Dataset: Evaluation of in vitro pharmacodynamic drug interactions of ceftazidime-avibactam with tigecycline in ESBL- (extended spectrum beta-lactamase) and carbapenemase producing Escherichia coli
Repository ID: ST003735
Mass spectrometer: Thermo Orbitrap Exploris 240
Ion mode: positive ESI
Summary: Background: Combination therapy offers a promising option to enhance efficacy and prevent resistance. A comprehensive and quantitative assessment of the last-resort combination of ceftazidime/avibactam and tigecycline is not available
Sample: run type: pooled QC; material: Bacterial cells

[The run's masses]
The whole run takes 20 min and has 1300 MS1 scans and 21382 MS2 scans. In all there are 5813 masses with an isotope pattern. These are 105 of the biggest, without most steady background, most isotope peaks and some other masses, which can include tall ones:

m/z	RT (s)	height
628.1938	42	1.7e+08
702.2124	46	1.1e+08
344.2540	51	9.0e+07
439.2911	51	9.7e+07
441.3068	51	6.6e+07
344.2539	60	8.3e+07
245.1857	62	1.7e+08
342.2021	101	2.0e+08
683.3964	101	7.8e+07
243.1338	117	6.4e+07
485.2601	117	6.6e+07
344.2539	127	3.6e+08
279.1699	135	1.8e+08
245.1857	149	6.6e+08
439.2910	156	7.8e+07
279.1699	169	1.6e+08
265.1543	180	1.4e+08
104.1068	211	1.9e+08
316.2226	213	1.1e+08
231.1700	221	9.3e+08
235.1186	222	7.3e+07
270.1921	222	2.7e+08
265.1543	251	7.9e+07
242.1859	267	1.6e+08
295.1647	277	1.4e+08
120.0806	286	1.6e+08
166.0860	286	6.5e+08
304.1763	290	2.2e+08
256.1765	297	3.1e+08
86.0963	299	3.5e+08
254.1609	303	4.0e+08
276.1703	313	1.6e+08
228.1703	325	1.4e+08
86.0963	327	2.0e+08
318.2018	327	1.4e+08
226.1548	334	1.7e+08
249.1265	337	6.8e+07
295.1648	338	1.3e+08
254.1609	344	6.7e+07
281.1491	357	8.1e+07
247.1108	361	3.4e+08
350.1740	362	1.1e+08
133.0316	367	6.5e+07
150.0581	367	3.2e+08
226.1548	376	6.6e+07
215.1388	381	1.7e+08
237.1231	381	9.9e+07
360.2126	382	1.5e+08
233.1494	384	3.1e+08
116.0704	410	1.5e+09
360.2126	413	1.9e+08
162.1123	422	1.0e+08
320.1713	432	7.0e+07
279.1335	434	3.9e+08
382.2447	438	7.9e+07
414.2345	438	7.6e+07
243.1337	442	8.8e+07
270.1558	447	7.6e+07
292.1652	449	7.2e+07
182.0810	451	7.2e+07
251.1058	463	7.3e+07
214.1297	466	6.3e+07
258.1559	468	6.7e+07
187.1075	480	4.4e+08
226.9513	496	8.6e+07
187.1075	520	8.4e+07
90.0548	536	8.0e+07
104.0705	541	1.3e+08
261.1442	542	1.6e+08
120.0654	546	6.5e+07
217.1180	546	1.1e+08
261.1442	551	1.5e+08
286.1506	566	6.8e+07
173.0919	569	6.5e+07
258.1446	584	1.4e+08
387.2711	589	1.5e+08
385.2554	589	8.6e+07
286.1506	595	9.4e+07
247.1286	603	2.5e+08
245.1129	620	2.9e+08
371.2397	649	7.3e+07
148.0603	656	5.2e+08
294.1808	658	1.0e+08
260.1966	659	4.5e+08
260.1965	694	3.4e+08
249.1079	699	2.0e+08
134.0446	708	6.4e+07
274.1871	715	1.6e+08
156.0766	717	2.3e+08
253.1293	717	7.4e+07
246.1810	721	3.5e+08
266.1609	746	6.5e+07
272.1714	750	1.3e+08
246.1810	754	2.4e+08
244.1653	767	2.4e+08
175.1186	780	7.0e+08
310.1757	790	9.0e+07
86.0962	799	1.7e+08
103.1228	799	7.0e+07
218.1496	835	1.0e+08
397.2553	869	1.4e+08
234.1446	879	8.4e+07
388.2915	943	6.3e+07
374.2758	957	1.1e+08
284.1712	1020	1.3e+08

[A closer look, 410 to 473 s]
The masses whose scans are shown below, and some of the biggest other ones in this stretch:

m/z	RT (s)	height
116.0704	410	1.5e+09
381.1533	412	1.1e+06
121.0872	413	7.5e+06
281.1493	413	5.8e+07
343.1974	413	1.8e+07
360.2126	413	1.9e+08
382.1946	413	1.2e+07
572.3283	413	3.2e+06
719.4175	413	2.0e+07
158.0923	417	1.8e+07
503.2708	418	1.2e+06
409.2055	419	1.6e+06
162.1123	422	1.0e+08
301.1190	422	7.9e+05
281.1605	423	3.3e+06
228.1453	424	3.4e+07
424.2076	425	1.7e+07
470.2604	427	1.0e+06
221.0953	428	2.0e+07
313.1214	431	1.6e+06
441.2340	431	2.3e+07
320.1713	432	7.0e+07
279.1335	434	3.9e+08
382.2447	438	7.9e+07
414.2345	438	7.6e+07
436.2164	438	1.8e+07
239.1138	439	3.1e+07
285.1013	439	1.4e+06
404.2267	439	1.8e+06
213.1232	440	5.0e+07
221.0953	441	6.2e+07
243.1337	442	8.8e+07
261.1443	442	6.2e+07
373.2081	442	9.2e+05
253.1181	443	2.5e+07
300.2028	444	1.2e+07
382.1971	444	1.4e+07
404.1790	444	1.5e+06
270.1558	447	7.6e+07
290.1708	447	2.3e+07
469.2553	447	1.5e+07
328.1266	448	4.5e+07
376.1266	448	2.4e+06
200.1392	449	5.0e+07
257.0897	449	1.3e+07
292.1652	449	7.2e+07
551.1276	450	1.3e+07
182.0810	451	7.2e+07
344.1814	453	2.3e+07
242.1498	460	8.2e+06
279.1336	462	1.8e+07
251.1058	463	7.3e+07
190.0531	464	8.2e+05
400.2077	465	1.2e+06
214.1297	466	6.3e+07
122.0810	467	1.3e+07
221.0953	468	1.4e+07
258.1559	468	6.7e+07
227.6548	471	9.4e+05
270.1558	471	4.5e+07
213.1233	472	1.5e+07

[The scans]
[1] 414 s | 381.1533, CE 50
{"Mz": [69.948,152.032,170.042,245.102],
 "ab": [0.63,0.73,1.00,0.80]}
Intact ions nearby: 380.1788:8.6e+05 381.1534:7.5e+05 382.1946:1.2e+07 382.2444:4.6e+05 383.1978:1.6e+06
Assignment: C15H26KN4O5+; most likely C15H26N4O5 as [M+K]+. No structure assigned. (p = 0.91). Class: Polypeptides. This ion alone may not settle the call.
Fragment ions:
245.102 C12H13N4O2+
170.042 C5H6N4O3+•
152.032 C5H4N4O2+•

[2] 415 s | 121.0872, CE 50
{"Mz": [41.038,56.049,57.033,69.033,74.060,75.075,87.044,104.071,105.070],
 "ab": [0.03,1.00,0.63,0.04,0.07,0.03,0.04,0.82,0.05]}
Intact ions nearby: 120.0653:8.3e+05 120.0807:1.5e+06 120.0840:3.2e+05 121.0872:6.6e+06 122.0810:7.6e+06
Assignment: By mass alone: 105.070 C8H9+, 56.049 C3H6N+. Formula: undetermined. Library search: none.

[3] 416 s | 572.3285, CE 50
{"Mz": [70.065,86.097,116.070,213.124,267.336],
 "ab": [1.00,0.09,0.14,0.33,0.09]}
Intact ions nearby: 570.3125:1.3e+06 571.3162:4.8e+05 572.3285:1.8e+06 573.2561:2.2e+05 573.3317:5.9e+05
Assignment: By mass alone: 116.070 C5H10NO2+, 86.097 C5H12N+, 70.065 C4H8N+. Possible markers: 70.065 (proline immonium). Formula: undetermined. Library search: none.

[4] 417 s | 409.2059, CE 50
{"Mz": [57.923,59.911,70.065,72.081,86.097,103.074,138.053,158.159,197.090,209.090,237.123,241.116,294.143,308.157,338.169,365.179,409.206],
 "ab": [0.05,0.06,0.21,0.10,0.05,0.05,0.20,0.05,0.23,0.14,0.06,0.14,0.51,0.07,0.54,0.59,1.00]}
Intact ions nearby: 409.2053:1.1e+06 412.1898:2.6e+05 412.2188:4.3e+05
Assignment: C17H30N4NaO6+; most likely C17H30N4O6 as [M+Na]+. No structure assigned. (p = 0.90).
Candidates for C17H30N4O6 [M+Na]+, with the chance of each:
CC(NC(=O)C1CCCN1C(=O)C(NC(=O)C(N)C(C)O)C(C)C)C(=O)O (in silico), p=19%
CC(C)C(NC(=O)C(N)C(C)O)C(=O)N1CCCC1C(=O)N(C)CC(=O)O, p=8%
other, p=73%
Fragment ions:
409.206 precursor
365.179 C15H26N4NaO5+ (loss of C2H4O)
308.157 C13H23N3NaO4+ (loss of C4H7NO2)
294.143 C12H21N3NaO4+ (loss of C5H9NO2)
241.116 C9H18N2NaO4+ (loss of C8H12N2O2)
237.123 C12H17N2O3+ (loss of C5H13N2NaO3)
209.090 C8H14N2NaO3+
197.090 C7H14N2NaO3+
138.053 C5H9NNaO2+
86.097 C5H12N+
72.081 C4H10N+
70.065 C4H8N+

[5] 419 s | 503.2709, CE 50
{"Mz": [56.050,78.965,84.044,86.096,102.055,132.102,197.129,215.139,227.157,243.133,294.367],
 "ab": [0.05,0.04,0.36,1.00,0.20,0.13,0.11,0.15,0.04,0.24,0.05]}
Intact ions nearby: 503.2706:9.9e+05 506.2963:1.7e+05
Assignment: C22H39N4O9+; most likely C22H38N4O9 as [M+H]+. No structure assigned. (p = 0.99). Class: Polypeptides.
Fragment ions:
243.133 C11H19N2O4+
215.139 C10H19N2O3+
197.129 C10H17N2O2+
132.102 C6H14NO2+
102.055 C4H8NO2+
86.096 C5H12N+
84.044 C4H6NO+
56.050 C3H6N+

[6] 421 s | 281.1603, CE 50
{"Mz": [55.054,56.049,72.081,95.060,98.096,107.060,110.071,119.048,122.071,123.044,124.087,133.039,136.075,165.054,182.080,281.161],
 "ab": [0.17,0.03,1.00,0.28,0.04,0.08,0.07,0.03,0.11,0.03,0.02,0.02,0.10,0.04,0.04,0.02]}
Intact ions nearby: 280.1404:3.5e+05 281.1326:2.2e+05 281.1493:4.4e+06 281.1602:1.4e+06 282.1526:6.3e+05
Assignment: The ion is C13H21N4O3+. This ion alone may not settle the call. (p = 0.94).
Fragment ions:
281.161 precursor
165.054 C9H9O3+ (loss of C4H12N4)
136.075 C8H10NO+ (loss of C5H11N3O2)
122.071 C6H8N3+ (loss of C7H13NO3)
110.071 C5H8N3+ (loss of C8H13NO3)
107.060 C6H7N2+ (loss of C7H14N2O3)
95.060 C5H7N2+ (loss of C8H14N2O3)
72.081 C4H10N+
55.054 C4H7+

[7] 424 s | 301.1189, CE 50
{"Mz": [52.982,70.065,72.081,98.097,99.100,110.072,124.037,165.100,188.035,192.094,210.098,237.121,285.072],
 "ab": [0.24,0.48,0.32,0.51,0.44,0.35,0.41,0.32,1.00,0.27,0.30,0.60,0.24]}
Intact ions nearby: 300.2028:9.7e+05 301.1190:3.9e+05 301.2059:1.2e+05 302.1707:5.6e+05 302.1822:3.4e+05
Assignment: C11H22N2NaO4S+; most likely C11H22N2O4S as [M+Na]+. No structure assigned. (p = 0.92). Class: Carboxylic acids and derivatives. This ion alone may not settle the call.
Fragment ions:
237.121 C10H18N2NaO3+ (loss of CH4OS)
188.035 C5H11NNaO3S+ (loss of C6H11NO)
165.100 C7H14N2NaO+ (loss of C4H8O3S)
124.037 C4H7NNaO2+ (loss of C7H15NO2S)
98.097 C6H12N+
72.081 C4H10N+
70.065 C4H8N+

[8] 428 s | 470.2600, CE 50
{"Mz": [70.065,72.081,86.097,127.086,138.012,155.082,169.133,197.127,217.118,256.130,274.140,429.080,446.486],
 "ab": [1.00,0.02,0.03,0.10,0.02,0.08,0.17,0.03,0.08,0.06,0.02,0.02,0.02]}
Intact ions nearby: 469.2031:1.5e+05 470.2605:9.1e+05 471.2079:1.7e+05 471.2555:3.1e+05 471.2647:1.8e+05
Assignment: The ion is C21H36N5O7+. (p = 0.99). Class: Polypeptides.
Fragment ions:
217.118 C9H17N2O4+
169.133 C9H17N2O+
155.082 C7H11N2O2+
127.086 C6H11N2O+
70.065 C4H8N+

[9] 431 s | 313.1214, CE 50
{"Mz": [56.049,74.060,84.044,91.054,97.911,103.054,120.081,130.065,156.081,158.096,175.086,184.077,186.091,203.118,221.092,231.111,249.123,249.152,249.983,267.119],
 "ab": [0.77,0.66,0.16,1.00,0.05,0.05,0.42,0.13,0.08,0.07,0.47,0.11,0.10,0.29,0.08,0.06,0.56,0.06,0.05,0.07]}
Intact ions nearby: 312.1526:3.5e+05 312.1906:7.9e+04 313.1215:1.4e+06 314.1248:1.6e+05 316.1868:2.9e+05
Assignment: C14H21N2O4S+; most likely C14H20N2O4S as [M+H]+. No structure assigned. (p = 0.91). Class: Carboxylic acids and derivatives.
Candidates for C14H20N2O4S [M+H]+, with the chance of each:
CS(=O)CCC(N)C(=O)NC(Cc1ccccc1)C(=O)O (in silico), p=19%
other, p=81%
Fragment ions:
249.123 C13H17N2O3+ (loss of CH4OS)
221.092 C11H13N2O3+ (loss of C3H8OS)
203.118 C12H15N2O+ (loss of C2H6O3S)
186.091 C12H12NO+
175.086 C10H11N2O+ (loss of C4H10O3S)
158.096 C11H12N+ (loss of C3H9NO4S)
156.081 C11H10N+
130.065 C9H8N+ (loss of C5H13NO4S)
120.081 C8H10N+ (loss of C6H11NO4S)
103.054 C8H7+
91.054 C7H7+
84.044 C4H6NO+
74.060 C3H8NO+
56.049 C3H6N+

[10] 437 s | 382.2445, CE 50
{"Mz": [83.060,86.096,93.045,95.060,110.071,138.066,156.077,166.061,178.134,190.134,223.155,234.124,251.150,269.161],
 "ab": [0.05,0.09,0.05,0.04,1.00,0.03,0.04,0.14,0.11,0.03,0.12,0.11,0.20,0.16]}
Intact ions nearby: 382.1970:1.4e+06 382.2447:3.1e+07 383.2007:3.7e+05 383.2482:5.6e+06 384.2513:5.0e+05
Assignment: The ion is C18H32N5O4+. (p = 1.00). Class: Polypeptides.
Fragment ions:
269.161 C12H21N4O3+ (loss of C6H11NO)
251.150 C12H19N4O2+ (loss of C6H13NO2)
234.124 C12H16N3O2+ (loss of C6H16N2O2)
223.155 C11H19N4O+ (loss of C7H13NO3)
178.134 C10H16N3+
166.061 C7H8N3O2+
110.071 C5H8N3+
95.060 C5H7N2+
93.045 C5H5N2+
86.096 C5H12N+
83.060 C4H7N2+

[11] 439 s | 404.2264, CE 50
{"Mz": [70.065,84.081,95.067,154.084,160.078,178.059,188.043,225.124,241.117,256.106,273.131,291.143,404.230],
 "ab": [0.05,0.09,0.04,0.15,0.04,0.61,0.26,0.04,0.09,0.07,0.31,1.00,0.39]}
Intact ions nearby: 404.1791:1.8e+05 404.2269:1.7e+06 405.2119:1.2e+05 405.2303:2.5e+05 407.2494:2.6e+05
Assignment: Tentatively CCC(C)C(NC(=O)C(Cc1cnc[nH]1)NC(=O)C(N)CC(C)C)C(=O)O or a related isomer (C18H31N5O4, [M+Na]+). (p = 0.51). Class: Polypeptides.
Fragment ions:
404.230 precursor
291.143 C12H20N4NaO3+ (loss of C6H11NO)
273.131 C12H18N4NaO2+ (loss of C6H13NO2)
256.106 C12H15N3NaO2+ (loss of C6H16N2O2)
225.124 C14H18NaO+ (loss of C4H13N5O3)
188.043 C7H7N3NaO2+
178.059 C6H9N3NaO2+
154.084 C6H13NNaO2+
84.081 C5H10N+
70.065 C4H8N+

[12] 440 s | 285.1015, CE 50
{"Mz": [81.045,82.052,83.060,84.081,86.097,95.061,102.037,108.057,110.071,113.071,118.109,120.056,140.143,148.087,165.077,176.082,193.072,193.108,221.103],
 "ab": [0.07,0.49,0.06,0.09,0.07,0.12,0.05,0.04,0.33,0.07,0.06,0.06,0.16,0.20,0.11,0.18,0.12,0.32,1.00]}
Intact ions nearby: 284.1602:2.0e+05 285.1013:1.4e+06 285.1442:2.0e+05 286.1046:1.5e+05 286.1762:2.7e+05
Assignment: C11H17N4O3S+; most likely C11H16N4O3S as [M+H]+. No structure assigned. (p = 0.94). Class: Carboxylic acids and derivatives.
Candidates for C11H16N4O3S [M+H]+, with the chance of each:
C[S+]([O-])CCC1NC(=O)C(Cc2cnc[nH]2)NC1=O (in silico), p=14%
other, p=86%
Fragment ions:
221.103 C10H13N4O2+ (loss of CH4OS)
193.108 C9H13N4O+ (loss of C2H4O2S)
193.072 C8H9N4O2+ (loss of C3H8OS)
176.082 C9H10N3O+ (loss of C2H7NO2S)
165.077 C7H9N4O+ (loss of C4H8O2S)
148.087 C8H10N3+ (loss of C3H7NO3S)
120.056 C6H6N3+ (loss of C5H11NO3S)
113.071 C5H9N2O+ (loss of C6H8N2O2S)
110.071 C5H8N3+ (loss of C6H9NO3S)
102.037 C4H8NS+ (loss of C7H9N3O3)
95.061 C5H7N2+ (loss of C6H10N2O3S)
86.097 C5H12N+ (loss of C6H5N3O3S)
84.081 C5H10N+
83.060 C4H7N2+
81.045 C4H5N2+

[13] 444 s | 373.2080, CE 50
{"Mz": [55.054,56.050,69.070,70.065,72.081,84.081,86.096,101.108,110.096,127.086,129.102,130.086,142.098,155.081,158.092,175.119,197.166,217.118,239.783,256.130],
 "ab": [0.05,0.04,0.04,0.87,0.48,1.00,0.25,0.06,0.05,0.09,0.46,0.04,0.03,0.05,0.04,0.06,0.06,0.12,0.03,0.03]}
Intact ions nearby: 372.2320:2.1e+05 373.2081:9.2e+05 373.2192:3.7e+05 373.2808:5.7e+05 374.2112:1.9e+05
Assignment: C16H29N4O6+; most likely C16H28N4O6 as [M+H]+. No structure assigned. (p = 0.99).
Fragment ions:
217.118 C9H17N2O4+ (loss of C7H12N2O2)
197.166 C11H21N2O+ (loss of C5H8N2O5)
175.119 C6H15N4O2+ (loss of C10H14O4)
155.081 C7H11N2O2+
129.102 C6H13N2O+
127.086 C6H11N2O+
110.096 C7H12N+
101.108 C5H13N2+
86.096 C5H12N+
84.081 C5H10N+
72.081 C4H10N+
70.065 C4H8N+
69.070 C5H9+
55.054 C4H7+

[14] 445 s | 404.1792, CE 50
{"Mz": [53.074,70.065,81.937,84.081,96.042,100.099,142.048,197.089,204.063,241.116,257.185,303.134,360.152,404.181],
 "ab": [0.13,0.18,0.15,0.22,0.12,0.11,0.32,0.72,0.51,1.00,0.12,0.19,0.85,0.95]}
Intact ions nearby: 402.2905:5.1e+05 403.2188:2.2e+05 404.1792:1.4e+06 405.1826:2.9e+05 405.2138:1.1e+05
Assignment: C18H27N3NaO6+; most likely C18H27N3O6 as [M+Na]+. No structure assigned. (p = 0.98).
Candidates for C18H27N3O6 [M+Na]+, with the chance of each:
Thr-Val-Tyr, CC(C)C(NC(=O)C(N)C(C)O)C(=O)NC(Cc1ccc(O)cc1)C(=O)O, p=43%
other, p=57%
Fragment ions:
404.181 precursor
360.152 C16H23N3NaO5+ (loss of C2H4O)
303.134 C16H19N2O4+
241.116 C9H18N2NaO4+ (loss of C9H9NO2)
204.063 C9H11NNaO3+
197.089 C7H14N2NaO3+
142.048 C4H9NNaO3+
96.042 C3H7NNaO+
84.081 C5H10N+
70.065 C4H8N+

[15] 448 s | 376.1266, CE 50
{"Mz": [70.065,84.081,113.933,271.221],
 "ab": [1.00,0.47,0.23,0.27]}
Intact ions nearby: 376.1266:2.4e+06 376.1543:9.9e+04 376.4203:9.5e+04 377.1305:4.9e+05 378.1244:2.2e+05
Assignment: C16H23KN3O5+; most likely C16H23N3O5 as [M+K]+. No structure assigned. This ion alone may not settle the call. (p = 0.93).
Fragment ions:
84.081 C5H10N+
70.065 C4H8N+

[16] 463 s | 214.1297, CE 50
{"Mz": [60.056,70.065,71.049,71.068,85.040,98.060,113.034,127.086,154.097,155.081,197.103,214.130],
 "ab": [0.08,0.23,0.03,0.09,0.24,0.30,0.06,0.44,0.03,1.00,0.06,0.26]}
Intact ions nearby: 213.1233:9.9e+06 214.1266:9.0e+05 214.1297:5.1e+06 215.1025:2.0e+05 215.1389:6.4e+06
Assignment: The ion is C8H16N5O2+. (p = 1.00). Class: Carboxylic acids and derivatives.
Fragment ions:
214.130 precursor
197.103 C8H13N4O2+ (loss of NH3)
155.081 C7H11N2O2+ (loss of CH5N3)
127.086 C6H11N2O+ (loss of C2H5N3O)
113.034 C4H5N2O2+ (loss of C4H11N3)
98.060 C5H8NO+ (loss of C3H8N4O)
85.040 C3H5N2O+ (loss of C5H11N3O)
70.065 C4H8N+ (loss of C4H8N4O2)

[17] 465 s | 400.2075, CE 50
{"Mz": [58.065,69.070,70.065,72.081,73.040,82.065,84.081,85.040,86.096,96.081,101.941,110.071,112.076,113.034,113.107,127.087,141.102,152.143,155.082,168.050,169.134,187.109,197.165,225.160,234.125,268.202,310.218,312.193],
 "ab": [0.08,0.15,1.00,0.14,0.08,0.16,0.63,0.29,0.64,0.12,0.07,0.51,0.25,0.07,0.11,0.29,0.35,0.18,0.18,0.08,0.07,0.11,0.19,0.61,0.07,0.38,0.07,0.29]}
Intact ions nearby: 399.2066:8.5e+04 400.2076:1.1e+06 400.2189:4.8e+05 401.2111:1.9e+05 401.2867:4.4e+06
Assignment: The ion is C18H30N3O7+. This ion alone may not settle the call. (p = 0.91).
Fragment ions:
312.193 C17H28O5+•
268.202 C14H26N3O2+ (loss of C4H4O5)
225.160 C12H21N2O2+ (loss of C6H9NO5)
197.165 C11H21N2O+
169.134 C9H17N2O+
168.050 C4H10NO6+
155.082 C7H11N2O2+
152.143 C10H18N+
141.102 C7H13N2O+
127.087 C6H11N2O+
113.107 C6H13N2+
113.034 C4H5N2O2+
112.076 C6H10NO+
110.071 C5H8N3+
96.081 C6H10N+
86.096 C5H12N+
85.040 C3H5N2O+
84.081 C5H10N+
82.065 C5H8N+
73.040 C2H5N2O+
72.081 C4H10N+
70.065 C4H8N+
69.070 C5H9+
58.065 C3H8N+

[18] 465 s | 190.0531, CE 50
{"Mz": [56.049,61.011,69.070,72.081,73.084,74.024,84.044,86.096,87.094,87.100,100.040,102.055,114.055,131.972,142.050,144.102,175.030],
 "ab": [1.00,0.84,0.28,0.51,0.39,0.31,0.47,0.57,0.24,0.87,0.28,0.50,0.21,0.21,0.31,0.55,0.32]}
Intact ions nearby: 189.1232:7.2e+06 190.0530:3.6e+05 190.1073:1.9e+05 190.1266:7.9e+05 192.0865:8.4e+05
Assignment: The ion is C7H12NO3S+. (p = 0.98). Class: Carboxylic acids and derivatives.
Fragment ions:
142.050 C6H8NO3+ (loss of CH4S)
114.055 C5H8NO2+ (loss of C2H4OS)
102.055 C4H8NO2+ (loss of C3H4OS)
100.040 C4H6NO2+ (loss of C3H6OS)
86.096 C5H12N+ (loss of C2O3S)
84.044 C4H6NO+ (loss of C3H6O2S)
74.024 C2H4NO2+ (loss of C5H8OS)
72.081 C4H10N+ (loss of C3H2O3S)
69.070 C5H9+ (loss of C2H3NO3S)
61.011 C2H5S+ (loss of C5H7NO3)
56.049 C3H6N+ (loss of C4H6O3S)

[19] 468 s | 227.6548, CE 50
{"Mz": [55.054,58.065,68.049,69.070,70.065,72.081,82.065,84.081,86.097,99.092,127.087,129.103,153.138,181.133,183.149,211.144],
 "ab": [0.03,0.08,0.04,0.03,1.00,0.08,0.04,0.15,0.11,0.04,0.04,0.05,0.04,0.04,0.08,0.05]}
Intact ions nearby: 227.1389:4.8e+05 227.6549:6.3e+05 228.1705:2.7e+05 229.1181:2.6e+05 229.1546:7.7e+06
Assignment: Formula: undetermined. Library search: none.

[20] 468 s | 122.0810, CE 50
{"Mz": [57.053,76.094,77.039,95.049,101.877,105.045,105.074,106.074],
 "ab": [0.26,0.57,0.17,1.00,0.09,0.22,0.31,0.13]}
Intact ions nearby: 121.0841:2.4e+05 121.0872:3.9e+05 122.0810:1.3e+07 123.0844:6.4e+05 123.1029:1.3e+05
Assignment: Ion formula probably C4H12NO3+. This scan alone may not settle the call. Much of the strong signal is not assigned to this ion.

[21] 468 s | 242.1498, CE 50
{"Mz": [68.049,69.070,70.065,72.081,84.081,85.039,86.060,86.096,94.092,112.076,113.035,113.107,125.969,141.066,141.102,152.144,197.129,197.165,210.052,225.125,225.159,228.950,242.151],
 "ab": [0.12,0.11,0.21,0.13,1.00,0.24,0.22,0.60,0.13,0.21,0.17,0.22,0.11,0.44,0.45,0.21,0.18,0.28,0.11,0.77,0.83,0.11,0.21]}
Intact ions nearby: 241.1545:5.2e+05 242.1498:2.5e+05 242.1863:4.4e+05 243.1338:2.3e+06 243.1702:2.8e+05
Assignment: Tentatively CC(C)CC1NC(=O)C(CCC(N)=O)NC1=O or a related isomer (C11H19N3O3, [M+H]+). (p = 0.51) The spectrum may be mixed.
Candidates for C11H19N3O3 [M+H]+, with the chance of each:
CC(C)CC1NC(=O)C(CCC(N)=O)NC1=O, p=29%
NCCCCC1NC(=O)C2CC(O)CN2C1=O (in silico), p=3%
other, p=68%
Fragment ions:
242.151 precursor
197.129 C10H17N2O2+ (loss of CH3NO)
152.144 C10H18N+ (loss of CH2N2O3)
141.102 C7H13N2O+ (loss of C4H7NO2)
141.066 C6H9N2O2+ (loss of C5H11NO)
113.107 C6H13N2+ (loss of C5H7NO3)
113.035 C4H5N2O2+ (loss of C7H15NO)
112.076 C6H10NO+ (loss of C5H10N2O2)
86.096 C5H12N+ (loss of C6H8N2O3)
86.060 C4H8NO+ (loss of C7H12N2O2)
85.039 C3H5N2O+ (loss of C8H15NO2)
84.081 C5H10N+ (loss of C6H10N2O3)
72.081 C4H10N+ (loss of C7H10N2O3)
70.065 C4H8N+ (loss of C7H12N2O3)
69.070 C5H9+ (loss of C6H11N3O3)
68.049 C4H6N+ (loss of C7H14N2O3)

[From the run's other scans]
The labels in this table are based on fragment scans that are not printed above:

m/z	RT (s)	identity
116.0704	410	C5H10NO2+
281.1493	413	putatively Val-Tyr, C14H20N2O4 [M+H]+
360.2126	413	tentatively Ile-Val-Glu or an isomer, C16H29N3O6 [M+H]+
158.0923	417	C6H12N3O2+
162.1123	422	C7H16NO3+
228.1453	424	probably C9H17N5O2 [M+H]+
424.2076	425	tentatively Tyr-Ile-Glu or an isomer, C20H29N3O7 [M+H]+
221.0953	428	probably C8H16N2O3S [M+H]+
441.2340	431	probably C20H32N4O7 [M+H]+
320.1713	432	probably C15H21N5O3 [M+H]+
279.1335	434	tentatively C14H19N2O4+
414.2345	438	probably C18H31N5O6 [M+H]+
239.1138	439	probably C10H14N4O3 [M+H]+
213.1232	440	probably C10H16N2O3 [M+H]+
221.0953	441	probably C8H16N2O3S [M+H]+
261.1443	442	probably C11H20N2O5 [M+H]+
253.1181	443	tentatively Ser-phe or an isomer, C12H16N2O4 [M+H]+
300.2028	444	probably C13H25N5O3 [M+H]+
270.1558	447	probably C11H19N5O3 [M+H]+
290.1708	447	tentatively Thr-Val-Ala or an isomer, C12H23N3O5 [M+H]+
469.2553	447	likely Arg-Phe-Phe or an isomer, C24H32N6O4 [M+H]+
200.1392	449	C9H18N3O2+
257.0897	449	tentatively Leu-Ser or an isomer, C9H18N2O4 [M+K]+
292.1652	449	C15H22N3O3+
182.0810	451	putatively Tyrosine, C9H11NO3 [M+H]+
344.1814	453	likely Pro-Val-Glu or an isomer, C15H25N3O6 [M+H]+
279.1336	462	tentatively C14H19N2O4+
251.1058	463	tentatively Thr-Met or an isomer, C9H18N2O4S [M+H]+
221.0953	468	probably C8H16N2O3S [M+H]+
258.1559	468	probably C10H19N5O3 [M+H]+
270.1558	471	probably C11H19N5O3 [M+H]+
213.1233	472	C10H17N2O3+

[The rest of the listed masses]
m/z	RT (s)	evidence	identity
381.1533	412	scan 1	probably C15H26N4O5 [M+K]+
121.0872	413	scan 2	unknown
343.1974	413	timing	probably [M+H]+ of the molecule that gives 381.1533 (C15H26N4O5)
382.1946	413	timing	probably [M+Na]+ of the molecule that gives 360.2126 (tentatively Ile-Val-Glu or an isomer)
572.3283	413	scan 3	unknown
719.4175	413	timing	probably [2M+H]+ of the molecule that gives 360.2126 (tentatively Ile-Val-Glu or an isomer)
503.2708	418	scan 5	probably C22H38N4O9 [M+H]+
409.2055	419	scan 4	probably C17H30N4O6 [M+Na]+
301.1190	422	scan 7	probably C11H22N2O4S [M+Na]+
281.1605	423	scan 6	probably C13H21N4O3+
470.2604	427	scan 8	C21H36N5O7+
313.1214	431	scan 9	probably C14H20N2O4S [M+H]+
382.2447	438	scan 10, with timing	probably [M+H]+ of the molecule that gives 404.2267 (C18H31N5O4)
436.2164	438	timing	probably [M+Na]+ of the molecule that gives 414.2345 (C18H31N5O6)
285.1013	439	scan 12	probably C11H16N4O3S [M+H]+
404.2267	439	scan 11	tentatively CCC(C)C(NC(=O)C(Cc1cnc[nH]1)NC(=O)C(N)CC(C)C)C(=O)O or an isomer, C18H31N5O4 [M+Na]+
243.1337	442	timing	probably [M+H-H2O]+ of the molecule that gives 261.1443 (C11H20N2O5)
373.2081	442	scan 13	probably C16H28N4O6 [M+H]+
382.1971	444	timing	probably [M+H]+ of the molecule that gives 404.1790 (C18H27N3O6)
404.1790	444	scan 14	probably C18H27N3O6 [M+Na]+
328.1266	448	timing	probably [M+K]+ of the molecule that gives 290.1708 (tentatively Thr-Val-Ala or an isomer)
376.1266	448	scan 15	probably C16H23N3O5 [M+K]+
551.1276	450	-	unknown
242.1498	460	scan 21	tentatively CC(C)CC1NC(=O)C(CCC(N)=O)NC1=O or an isomer, C11H19N3O3 [M+H]+ (the spectrum may be mixed)
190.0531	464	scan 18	C7H12NO3S+
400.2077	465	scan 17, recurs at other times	probably C18H30N3O7+ (perhaps background, or a peak's tail)
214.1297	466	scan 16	C8H16N5O2+
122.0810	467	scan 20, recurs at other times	tentatively C4H12NO3+ (the spectrum may be mixed) (perhaps background, or a peak's tail)
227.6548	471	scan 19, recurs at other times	unknown (perhaps background, or a peak's tail)

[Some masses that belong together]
- At 412 s, 2 masses probably come from one molecule, C15H26N4O5: 381.1533 [M+K]+ and 343.1974 [M+H]+.
- At 413 s, 3 masses probably come from one molecule, tentatively Ile-Val-Glu or an isomer (C16H29N3O6): 360.2126 [M+H]+, 382.1946 [M+Na]+ and 719.4175 [2M+H]+.
- At 438 s, 2 masses probably come from one molecule, C18H31N5O6: 414.2345 [M+H]+ and 436.2164 [M+Na]+.
- At 439 s, 2 masses probably come from one molecule, tentatively CCC(C)C(NC(=O)C(Cc1cnc[nH]1)NC(=O)C(N)CC(C)C)C(=O)O or an isomer (C18H31N5O4): 404.2267 [M+Na]+ and 382.2447 [M+H]+.
- At 442 s, 2 masses probably come from one molecule, C11H20N2O5: 261.1443 [M+H]+ and 243.1337 [M+H-H2O]+.
- At 444 s, 2 masses probably come from one molecule, C18H27N3O6: 404.1790 [M+Na]+ and 382.1971 [M+H]+.
- At 447 s, 2 masses probably come from one molecule, tentatively Thr-Val-Ala or an isomer (C12H23N3O5): 290.1708 [M+H]+ and 328.1266 [M+K]+.